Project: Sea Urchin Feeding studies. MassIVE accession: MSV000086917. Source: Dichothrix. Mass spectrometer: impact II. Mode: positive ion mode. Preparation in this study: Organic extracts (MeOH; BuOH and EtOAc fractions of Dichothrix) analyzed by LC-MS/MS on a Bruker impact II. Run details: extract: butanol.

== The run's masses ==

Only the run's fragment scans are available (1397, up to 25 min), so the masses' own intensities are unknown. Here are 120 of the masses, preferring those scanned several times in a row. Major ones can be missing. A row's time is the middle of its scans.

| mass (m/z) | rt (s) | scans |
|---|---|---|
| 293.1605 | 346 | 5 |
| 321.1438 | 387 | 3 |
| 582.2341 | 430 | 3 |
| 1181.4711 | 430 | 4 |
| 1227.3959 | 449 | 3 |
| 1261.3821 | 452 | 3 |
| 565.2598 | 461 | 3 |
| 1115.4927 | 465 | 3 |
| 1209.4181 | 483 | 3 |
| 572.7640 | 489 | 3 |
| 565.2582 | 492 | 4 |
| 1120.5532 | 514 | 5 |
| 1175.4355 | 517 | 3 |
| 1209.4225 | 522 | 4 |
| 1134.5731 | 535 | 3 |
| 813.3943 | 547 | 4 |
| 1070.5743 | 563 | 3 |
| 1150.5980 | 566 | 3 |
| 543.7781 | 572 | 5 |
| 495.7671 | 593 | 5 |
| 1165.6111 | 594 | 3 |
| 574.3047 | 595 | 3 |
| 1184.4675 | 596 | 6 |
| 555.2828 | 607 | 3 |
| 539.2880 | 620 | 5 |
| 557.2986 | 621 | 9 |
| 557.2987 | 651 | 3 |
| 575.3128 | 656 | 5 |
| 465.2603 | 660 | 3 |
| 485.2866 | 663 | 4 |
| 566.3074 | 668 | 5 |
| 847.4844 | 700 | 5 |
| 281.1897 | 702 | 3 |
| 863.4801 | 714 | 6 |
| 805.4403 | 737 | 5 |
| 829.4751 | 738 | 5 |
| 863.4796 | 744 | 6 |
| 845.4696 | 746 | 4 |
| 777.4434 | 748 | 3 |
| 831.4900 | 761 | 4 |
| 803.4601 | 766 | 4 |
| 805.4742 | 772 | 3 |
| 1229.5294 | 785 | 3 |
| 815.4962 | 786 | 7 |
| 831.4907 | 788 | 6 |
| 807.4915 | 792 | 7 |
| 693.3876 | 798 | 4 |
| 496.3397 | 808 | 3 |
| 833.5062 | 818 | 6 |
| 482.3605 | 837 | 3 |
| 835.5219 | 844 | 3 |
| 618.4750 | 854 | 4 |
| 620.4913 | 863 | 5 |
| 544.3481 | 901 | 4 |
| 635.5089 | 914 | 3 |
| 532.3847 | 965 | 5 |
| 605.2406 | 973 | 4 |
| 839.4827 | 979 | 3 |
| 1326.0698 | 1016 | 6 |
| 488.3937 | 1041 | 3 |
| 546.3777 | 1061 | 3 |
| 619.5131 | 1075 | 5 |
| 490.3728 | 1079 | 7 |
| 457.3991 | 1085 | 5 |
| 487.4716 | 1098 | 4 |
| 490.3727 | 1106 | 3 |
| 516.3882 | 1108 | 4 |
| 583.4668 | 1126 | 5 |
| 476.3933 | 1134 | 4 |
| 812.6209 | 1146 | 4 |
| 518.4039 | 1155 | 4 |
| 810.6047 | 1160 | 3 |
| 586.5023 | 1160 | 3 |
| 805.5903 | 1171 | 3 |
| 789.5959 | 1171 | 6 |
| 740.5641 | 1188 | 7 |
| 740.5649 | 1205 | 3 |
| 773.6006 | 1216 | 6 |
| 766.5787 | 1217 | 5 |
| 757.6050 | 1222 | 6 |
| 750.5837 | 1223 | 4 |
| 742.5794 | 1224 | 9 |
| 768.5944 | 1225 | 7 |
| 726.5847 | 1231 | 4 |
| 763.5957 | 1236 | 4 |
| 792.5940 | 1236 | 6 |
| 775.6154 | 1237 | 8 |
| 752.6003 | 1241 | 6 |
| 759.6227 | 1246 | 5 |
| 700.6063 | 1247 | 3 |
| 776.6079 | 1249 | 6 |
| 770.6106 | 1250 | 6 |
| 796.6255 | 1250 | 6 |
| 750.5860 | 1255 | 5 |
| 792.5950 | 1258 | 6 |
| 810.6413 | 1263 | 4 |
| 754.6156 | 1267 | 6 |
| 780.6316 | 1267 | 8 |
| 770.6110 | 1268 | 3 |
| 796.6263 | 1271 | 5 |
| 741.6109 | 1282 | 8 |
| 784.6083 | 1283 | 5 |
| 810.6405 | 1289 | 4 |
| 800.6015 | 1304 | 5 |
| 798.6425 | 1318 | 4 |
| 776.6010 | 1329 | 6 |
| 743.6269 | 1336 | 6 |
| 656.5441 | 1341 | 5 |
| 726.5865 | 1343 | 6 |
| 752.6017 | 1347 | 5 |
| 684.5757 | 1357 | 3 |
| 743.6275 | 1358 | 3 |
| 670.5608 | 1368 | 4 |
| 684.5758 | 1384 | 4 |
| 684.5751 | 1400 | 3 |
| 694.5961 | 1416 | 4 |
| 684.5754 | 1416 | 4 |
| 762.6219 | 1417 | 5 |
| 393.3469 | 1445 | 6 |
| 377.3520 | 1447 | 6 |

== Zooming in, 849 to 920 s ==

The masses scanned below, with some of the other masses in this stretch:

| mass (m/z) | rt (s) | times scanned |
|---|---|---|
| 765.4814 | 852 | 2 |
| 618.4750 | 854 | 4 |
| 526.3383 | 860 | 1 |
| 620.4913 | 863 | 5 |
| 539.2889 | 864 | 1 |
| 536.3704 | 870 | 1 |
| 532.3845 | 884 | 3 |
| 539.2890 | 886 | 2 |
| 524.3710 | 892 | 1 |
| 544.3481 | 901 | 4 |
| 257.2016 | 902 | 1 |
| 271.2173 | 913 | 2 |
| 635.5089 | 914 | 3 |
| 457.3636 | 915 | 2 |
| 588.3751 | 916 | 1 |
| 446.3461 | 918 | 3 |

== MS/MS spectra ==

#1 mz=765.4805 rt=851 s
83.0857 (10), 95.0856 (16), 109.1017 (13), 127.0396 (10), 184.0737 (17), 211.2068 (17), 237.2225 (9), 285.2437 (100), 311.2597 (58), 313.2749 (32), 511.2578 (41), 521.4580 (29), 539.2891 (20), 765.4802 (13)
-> Fragments with one fitting formula: 109.1017 C8H13+, 95.0856 C7H11+, 83.0857 C6H11+.

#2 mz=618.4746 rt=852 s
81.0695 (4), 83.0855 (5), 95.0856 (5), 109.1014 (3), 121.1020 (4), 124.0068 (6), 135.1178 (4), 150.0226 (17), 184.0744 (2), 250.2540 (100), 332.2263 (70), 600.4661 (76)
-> The ion is C34H68NO6S+.
Fragment ions:
- 83.0855 C6H11+
- 95.0856 C7H11+
- 124.0068 C2H6NO3S+
- 150.0226 C4H8NO3S+
- 332.2263 C17H34NO3S+
- 600.4661 C34H66NO5S+ (loss of H2O)

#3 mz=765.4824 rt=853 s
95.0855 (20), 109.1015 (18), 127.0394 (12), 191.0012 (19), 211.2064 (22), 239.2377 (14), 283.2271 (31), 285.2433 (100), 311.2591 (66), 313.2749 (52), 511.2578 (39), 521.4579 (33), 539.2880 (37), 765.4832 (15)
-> Fragments with one fitting formula: 127.0394 C6H7O3+, 109.1015 C8H13+, 95.0855 C7H11+.

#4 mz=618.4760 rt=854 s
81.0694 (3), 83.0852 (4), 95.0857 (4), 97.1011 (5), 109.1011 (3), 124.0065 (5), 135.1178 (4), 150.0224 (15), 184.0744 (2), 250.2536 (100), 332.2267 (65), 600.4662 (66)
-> Tentatively Flavocristamide A, CC(C)CCCCCCCCCC=CC(O)C(CS(=O)(=O)O)NC(=O)CC(O)CCCCCCCCCCCC(C)C or a related isomer (C34H67NO6S, [M+H]+). Likely class: Fatty Acyls.
Fragment ions:
- 83.0852 C6H11+
- 97.1011 C7H13+
- 124.0065 C2H6NO3S+
- 150.0224 C4H8NO3S+
- 250.2536 C17H32N+
- 600.4662 C34H66NO5S+ (loss of H2O)
Structure candidates for C34H67NO6S [M+H]+, most likely first:
- 38% Flavocristamide A, CC(C)CCCCCCCCCC=CC(O)C(CS(=O)(=O)O)NC(=O)CC(O)CCCCCCCCCCCC(C)C
- 4% CCCCCCCCCCCCC=CC(O)C(CS(=O)(=O)O)NC(=O)C(O)CCCCCCCCCCCCCCC
- 58% not listed

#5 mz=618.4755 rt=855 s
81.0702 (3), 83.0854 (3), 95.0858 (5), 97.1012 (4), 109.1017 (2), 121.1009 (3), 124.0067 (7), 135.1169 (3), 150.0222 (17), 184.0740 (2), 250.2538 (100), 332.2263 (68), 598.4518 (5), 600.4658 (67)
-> The ion is C34H68NO6S+.
Fragment ions:
- 95.0858 C7H11+
- 97.1012 C7H13+
- 124.0067 C2H6NO3S+
- 150.0222 C4H8NO3S+
- 332.2263 C17H34NO3S+
- 600.4658 C34H66NO5S+ (loss of H2O)

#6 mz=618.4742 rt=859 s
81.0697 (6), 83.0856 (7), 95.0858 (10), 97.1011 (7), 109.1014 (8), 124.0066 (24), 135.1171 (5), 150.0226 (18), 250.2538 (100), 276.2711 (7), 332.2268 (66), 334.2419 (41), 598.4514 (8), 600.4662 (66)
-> Ion C34H68NO6S+, likely [M+H]+ of C34H67NO6S; structure open.

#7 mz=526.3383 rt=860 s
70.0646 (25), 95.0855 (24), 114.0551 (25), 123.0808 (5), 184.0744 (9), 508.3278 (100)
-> Losses from the precursor: H2O to 508.3278. Formula candidates: C28H48NO8+ 0.75; C25H52NO8S+ 0.09. If right, neutral C28H47NO8, [M+H]+. If C28H48NO8+: peaks explained: 508.3278 C28H46NO7+, 123.0808 C8H11O+, 114.0551 C5H8NO2+, 95.0855 C7H11+, 70.0646 C4H8N+.

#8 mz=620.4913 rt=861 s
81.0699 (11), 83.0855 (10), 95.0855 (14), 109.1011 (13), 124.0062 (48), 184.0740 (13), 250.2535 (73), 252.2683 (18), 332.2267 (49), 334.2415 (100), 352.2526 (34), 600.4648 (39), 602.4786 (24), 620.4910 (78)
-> Ion C34H70NO6S+, likely [M+H]+ of C34H69NO6S; structure open.
Fragment ions:
- 81.0699 C6H9+
- 83.0855 C6H11+
- 95.0855 C7H11+
- 109.1011 C8H13+
- 124.0062 C2H6NO3S+
- 250.2535 C17H32N+
- 252.2683 C17H34N+
- 334.2415 C17H36NO3S+
- 352.2526 C17H38NO4S+
- 602.4786 C34H68NO5S+ (loss of H2O)
- 620.4910 C34H70NO6S+ precursor
Structure candidates for C34H69NO6S [M+H]+, most likely first:
- 21% Sulfobacin A, CC(C)CCCCCCCCCCCC(O)CC(=O)NC(CS(=O)(=O)O)C(O)CCCCCCCCCCCC(C)C
- 13% CCCCCCCCCCCCCCCC(O)C(=O)NC(CS(=O)(=O)O)C(O)CCCCCCCCCCCCCC
- 66% not listed

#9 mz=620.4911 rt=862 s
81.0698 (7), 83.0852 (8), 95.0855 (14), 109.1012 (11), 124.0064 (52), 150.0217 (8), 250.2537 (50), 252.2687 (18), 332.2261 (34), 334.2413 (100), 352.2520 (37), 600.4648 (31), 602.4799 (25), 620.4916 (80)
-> Ion C34H70NO6S+, likely [M+H]+ of C34H69NO6S; structure open.
Fragment ions:
- 81.0698 C6H9+
- 83.0852 C6H11+
- 95.0855 C7H11+
- 109.1012 C8H13+
- 124.0064 C2H6NO3S+
- 150.0217 C4H8NO3S+
- 250.2537 C17H32N+
- 252.2687 C17H34N+
- 332.2261 C17H34NO3S+
- 334.2413 C17H36NO3S+
- 352.2520 C17H38NO4S+
- 602.4799 C34H68NO5S+ (loss of H2O)
- 620.4916 C34H70NO6S+ precursor
Structure candidates for C34H69NO6S [M+H]+, most likely first:
- 21% Sulfobacin A, CC(C)CCCCCCCCCCCC(O)CC(=O)NC(CS(=O)(=O)O)C(O)CCCCCCCCCCCC(C)C
- 13% CCCCCCCCCCCCCCCC(O)C(=O)NC(CS(=O)(=O)O)C(O)CCCCCCCCCCCCCC
- 66% not listed

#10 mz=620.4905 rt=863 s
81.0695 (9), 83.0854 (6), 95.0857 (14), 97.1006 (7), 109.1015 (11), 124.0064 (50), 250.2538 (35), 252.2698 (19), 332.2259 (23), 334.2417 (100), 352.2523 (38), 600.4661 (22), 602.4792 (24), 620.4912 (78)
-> Tentatively Sulfobacin A, CC(C)CCCCCCCCCCCC(O)CC(=O)NC(CS(=O)(=O)O)C(O)CCCCCCCCCCCC(C)C or a related isomer (C34H69NO6S, [M+H]+). Likely class: Fatty Acyls.
Fragment ions:
- 81.0695 C6H9+
- 83.0854 C6H11+
- 95.0857 C7H11+
- 97.1006 C7H13+
- 109.1015 C8H13+
- 124.0064 C2H6NO3S+
- 332.2259 C17H34NO3S+
- 334.2417 C17H36NO3S+
- 352.2523 C17H38NO4S+
- 602.4792 C34H68NO5S+ (loss of H2O)
- 620.4912 C34H70NO6S+ precursor

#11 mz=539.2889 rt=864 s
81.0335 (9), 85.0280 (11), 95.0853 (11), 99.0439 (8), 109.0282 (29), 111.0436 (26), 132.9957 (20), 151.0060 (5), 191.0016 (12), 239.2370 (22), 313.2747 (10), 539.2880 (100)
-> Fragments with one fitting formula: 109.0282 C6H5O2+, 99.0439 C5H7O2+, 95.0853 C7H11+, 85.0280 C4H5O2+, 81.0335 C5H5O+. Formula candidates: C25H49O8P2+ 0.33.

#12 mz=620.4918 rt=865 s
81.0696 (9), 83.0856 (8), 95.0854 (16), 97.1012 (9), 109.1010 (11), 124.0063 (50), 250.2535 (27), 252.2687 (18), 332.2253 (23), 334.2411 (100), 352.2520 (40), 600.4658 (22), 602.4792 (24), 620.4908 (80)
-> Ion C34H70NO6S+, likely [M+H]+ of C34H69NO6S; structure open. Likely class: Fatty Acyls.
Fragment ions:
- 81.0696 C6H9+
- 83.0856 C6H11+
- 95.0854 C7H11+
- 97.1012 C7H13+
- 109.1010 C8H13+
- 124.0063 C2H6NO3S+
- 250.2535 C17H32N+
- 252.2687 C17H34N+
- 332.2253 C17H34NO3S+
- 334.2411 C17H36NO3S+
- 352.2520 C17H38NO4S+
- 602.4792 C34H68NO5S+ (loss of H2O)
- 620.4908 C34H70NO6S+ precursor
Structure candidates for C34H69NO6S [M+H]+, most likely first:
- 21% Sulfobacin A, CC(C)CCCCCCCCCCCC(O)CC(=O)NC(CS(=O)(=O)O)C(O)CCCCCCCCCCCC(C)C
- 13% CCCCCCCCCCCCCCCC(O)C(=O)NC(CS(=O)(=O)O)C(O)CCCCCCCCCCCCCC
- 66% not listed

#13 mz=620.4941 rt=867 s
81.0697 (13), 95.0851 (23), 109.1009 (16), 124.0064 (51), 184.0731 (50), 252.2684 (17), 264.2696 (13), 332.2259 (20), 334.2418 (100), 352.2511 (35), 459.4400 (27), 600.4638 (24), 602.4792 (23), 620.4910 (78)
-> Fragments with one fitting formula: 109.1009 C8H13+, 95.0851 C7H11+, 81.0697 C6H9+. Formula candidates: C34H70NO6S+ 0.14.

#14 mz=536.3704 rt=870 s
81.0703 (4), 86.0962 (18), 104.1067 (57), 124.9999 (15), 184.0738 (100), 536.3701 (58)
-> LPC 19:1, C27H54NO7P, [M+H]+; lysophosphatidylcholine by its class-specific fragments. Double-bond position and branching are not determined.
Fragment ions:
- 81.0703 C6H9+
- 86.0962 C5H12N+
- 104.1067 C5H14NO+
- 124.9999 C2H6O4P+
- 184.0738 C5H15NO4P+
- 536.3701 C27H55NO7P+ precursor

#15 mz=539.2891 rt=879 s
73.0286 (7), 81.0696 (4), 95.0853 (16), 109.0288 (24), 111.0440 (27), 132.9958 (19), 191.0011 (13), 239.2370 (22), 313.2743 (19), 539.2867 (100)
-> Fragments with one fitting formula: 111.0440 C6H7O2+, 109.0288 C6H5O2+, 95.0853 C7H11+, 81.0696 C6H9+, 73.0286 C3H5O2+. Formula candidates: C25H49O8P2+ 0.30.

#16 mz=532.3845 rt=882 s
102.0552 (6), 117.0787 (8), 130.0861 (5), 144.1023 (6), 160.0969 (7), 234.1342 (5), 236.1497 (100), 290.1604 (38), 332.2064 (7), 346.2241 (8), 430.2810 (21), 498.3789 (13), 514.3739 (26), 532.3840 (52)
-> Losses from the precursor: H2O to 514.3739. Formula candidates: C28H54NO8+ 0.87. If right, neutral C28H53NO8, [M+H]+. If C28H54NO8+: fragment formulas: 514.3739 C28H52NO7+, 430.2810 C22H40NO7+, 332.2064 C16H30NO6+, 290.1604 C13H24NO6+, 236.1497 C10H22NO5+, 234.1342 C10H20NO5+, 160.0969 C7H14NO3+, 144.1023 C7H14NO2+, 130.0861 C6H12NO2+, 102.0552 C4H8NO2+.

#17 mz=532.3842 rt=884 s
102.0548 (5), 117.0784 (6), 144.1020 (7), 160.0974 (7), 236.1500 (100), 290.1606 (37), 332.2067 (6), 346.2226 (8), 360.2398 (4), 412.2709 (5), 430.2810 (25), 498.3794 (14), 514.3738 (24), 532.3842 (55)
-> Losses from the precursor: H2O to 514.3738. Fragments with one fitting formula: 144.1020 C7H14NO2+, 102.0548 C4H8NO2+.

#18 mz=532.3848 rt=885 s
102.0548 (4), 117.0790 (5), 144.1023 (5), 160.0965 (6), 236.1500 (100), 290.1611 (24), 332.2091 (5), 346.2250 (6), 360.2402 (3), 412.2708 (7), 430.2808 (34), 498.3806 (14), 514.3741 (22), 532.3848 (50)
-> Losses from the precursor: H2O to 514.3741. Fragments with one fitting formula: 160.0965 C7H14NO3+, 144.1023 C7H14NO2+.

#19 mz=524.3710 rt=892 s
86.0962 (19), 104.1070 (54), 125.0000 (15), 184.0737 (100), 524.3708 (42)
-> Level 3: LPC 18:0 | C26H54NO7P | [M+H]+.
Fragment ions:
- 86.0962 C5H12N+
- 104.1070 C5H14NO+
- 125.0000 C2H6O4P+
- 184.0737 C5H15NO4P+
- 524.3708 C26H55NO7P+ precursor

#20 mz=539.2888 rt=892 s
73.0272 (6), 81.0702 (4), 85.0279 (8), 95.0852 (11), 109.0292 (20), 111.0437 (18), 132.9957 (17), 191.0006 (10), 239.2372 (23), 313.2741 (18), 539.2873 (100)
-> Fragments with one fitting formula: 95.0852 C7H11+, 85.0279 C4H5O2+, 81.0702 C6H9+.

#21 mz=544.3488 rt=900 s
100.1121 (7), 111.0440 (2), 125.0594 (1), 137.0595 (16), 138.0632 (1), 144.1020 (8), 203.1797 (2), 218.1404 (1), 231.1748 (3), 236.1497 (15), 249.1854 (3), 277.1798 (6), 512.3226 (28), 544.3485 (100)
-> Losses from the precursor: CH4O to 512.3226. Fragments with one fitting formula: 144.1020 C7H14NO2+, 111.0440 C6H7O2+, 100.1121 C6H14N+. Formula candidates: C28H50NO9+ 0.38.

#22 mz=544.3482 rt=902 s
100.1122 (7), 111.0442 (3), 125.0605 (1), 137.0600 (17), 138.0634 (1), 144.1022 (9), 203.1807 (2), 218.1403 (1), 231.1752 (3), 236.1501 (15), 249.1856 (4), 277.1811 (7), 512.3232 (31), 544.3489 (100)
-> Losses from the precursor: CH4O to 512.3232. Fragments with one fitting formula: 144.1022 C7H14NO2+, 137.0600 C8H9O2+, 111.0442 C6H7O2+, 100.1122 C6H14N+.

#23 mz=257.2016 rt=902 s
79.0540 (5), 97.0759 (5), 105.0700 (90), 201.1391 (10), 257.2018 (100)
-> Ion C17H25N2+, likely [M+H]+ of C17H24N2; structure open.
Fragment ions:
- 79.0540 C6H7+
- 97.0759 C5H9N2+
- 105.0700 C8H9+
- 201.1391 C13H17N2+ (loss of C4H8)
- 257.2018 C17H25N2+ precursor

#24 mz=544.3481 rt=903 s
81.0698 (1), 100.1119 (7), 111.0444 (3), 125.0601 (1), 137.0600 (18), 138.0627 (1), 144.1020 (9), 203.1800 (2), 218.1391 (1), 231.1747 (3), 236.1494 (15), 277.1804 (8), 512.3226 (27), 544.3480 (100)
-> Losses from the precursor: CH4O to 512.3226. Formula candidates: C28H50NO9+ 0.73. If C28H50NO9+: fragment formulas: 512.3226 C27H46NO8+, 277.1804 C17H25O3+, 236.1494 C10H22NO5+, 231.1747 C16H23O+, 203.1800 C15H23+, 144.1020 C7H14NO2+, 137.0600 C8H9O2+, 125.0601 C7H9O2+, 111.0444 C6H7O2+, 100.1119 C6H14N+.

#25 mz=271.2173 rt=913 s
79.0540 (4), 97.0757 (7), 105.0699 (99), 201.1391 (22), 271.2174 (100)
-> The ion is C18H27N2+.
Fragment ions:
- 97.0757 C5H9N2+
- 105.0699 C8H9+
- 201.1391 C13H17N2+ (loss of C5H10)
- 271.2174 C18H27N2+ precursor

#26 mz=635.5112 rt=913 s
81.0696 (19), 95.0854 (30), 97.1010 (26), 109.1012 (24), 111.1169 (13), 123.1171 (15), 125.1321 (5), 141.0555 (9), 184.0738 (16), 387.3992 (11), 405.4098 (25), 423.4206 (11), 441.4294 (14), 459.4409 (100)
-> Ion C35H71O9+, likely [M+H]+ of C35H70O9; structure open.
Fragment ions:
- 81.0696 C6H9+
- 95.0854 C7H11+
- 97.1010 C7H13+
- 109.1012 C8H13+
- 111.1169 C8H15+
- 123.1171 C9H15+
- 125.1321 C9H17+
- 423.4206 C28H55O2+
- 441.4294 C28H57O3+
- 459.4409 C28H59O4+

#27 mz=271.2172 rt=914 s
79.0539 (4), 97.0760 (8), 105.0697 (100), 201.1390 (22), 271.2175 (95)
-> The ion is C18H27N2+.
Fragment ions:
- 79.0539 C6H7+
- 97.0760 C5H9N2+
- 105.0697 C8H9+
- 201.1390 C13H17N2+ (loss of C5H10)
- 271.2175 C18H27N2+ precursor

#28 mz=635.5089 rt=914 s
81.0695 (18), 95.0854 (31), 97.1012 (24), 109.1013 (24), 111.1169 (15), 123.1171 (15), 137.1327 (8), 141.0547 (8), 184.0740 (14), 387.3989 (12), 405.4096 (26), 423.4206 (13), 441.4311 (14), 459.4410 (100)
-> Ion C35H71O9+, likely [M+H]+ of C35H70O9; structure open.
Fragment ions:
- 81.0695 C6H9+
- 95.0854 C7H11+
- 97.1012 C7H13+
- 109.1013 C8H13+
- 111.1169 C8H15+
- 123.1171 C9H15+
- 137.1327 C10H17+
- 141.0547 C7H9O3+
- 423.4206 C28H55O2+
- 441.4311 C28H57O3+
- 459.4410 C28H59O4+

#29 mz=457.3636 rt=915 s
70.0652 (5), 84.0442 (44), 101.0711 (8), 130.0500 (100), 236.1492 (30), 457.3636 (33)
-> Ion formula probably C25H49N2O5+.
Fragment ions:
- 70.0652 C4H8N+
- 84.0442 C4H6NO+
- 101.0711 C4H9N2O+
- 130.0500 C5H8NO3+
- 236.1492 C10H22NO5+
- 457.3636 C25H49N2O5+ precursor

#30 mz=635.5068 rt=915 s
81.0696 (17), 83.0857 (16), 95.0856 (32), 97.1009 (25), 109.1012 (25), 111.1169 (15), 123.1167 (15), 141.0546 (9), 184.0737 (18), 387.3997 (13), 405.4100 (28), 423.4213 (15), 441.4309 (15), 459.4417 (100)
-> Ion C35H71O9+, likely [M+H]+ of C35H70O9; structure open.
Fragment ions:
- 81.0696 C6H9+
- 83.0857 C6H11+
- 95.0856 C7H11+
- 97.1009 C7H13+
- 109.1012 C8H13+
- 111.1169 C8H15+
- 123.1167 C9H15+
- 141.0546 C7H9O3+
- 441.4309 C28H57O3+
- 459.4417 C28H59O4+

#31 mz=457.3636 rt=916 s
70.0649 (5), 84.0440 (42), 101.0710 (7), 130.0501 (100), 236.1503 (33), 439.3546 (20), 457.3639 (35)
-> Ion C25H49N2O5+, likely [M+H]+ of C25H48N2O5; structure open.
Fragment ions:
- 70.0649 C4H8N+
- 84.0440 C4H6NO+
- 101.0710 C4H9N2O+
- 130.0501 C5H8NO3+
- 236.1503 C13H20N2O2+•
- 457.3639 C25H49N2O5+ precursor
Structure candidates for C25H48N2O5 [M+H]+, most likely first:
- 12% CCCCCCCCCCCCCCCCCC(O)CC(=O)NC(CCC(N)=O)C(=O)O (in silico)
- 3% CCCCCCCCCCCCCCCCCCC(O)C(=O)NC(CCC(N)=O)C(=O)O (in silico)
- 85% not listed

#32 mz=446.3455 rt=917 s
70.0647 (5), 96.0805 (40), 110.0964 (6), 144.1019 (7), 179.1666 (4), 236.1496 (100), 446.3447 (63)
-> Lipid: LDGTS 14:0 (C24H47NO6, [M+H]+).
Fragment ions:
- 70.0647 C4H8N+
- 96.0805 C6H10N+
- 110.0964 C7H12N+
- 144.1019 C7H14NO2+
- 236.1496 C10H22NO5+
- 446.3447 C24H48NO6+ precursor

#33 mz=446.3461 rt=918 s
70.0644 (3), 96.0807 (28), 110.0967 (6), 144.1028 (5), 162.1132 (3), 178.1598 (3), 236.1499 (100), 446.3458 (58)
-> Lipid: LDGTS 14:0 (C24H47NO6, [M+H]+). The spectrum gives chain length, not branching or attachment site.
Fragment ions:
- 96.0807 C6H10N+
- 110.0967 C7H12N+
- 236.1499 C10H22NO5+
- 446.3458 C24H48NO6+ precursor

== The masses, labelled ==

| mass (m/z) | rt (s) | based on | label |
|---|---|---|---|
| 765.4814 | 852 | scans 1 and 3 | unknown |
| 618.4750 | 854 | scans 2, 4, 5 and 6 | tentatively Flavocristamide A or an isomer, C34H67NO6S [M+H]+ |
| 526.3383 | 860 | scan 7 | unknown |
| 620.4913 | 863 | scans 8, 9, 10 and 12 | tentatively Sulfobacin A or an isomer, C34H69NO6S [M+H]+ |
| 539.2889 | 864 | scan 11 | unknown |
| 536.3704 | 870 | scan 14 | LPC 19:1, C27H54NO7P [M+H]+ |
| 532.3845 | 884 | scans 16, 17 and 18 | unknown |
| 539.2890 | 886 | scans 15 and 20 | unknown |
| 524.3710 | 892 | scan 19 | LPC 18:0, C26H54NO7P [M+H]+ |
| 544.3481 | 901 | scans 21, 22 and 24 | unknown |
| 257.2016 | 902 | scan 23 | probably C17H24N2 [M+H]+ |
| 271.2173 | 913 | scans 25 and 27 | C18H27N2+ |
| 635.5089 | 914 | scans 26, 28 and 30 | probably C35H70O9 [M+H]+ |
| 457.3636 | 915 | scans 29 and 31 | probably C25H48N2O5 [M+H]+ |
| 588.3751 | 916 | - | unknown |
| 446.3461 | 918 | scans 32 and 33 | LDGTS 14:0, C24H47NO6 [M+H]+ |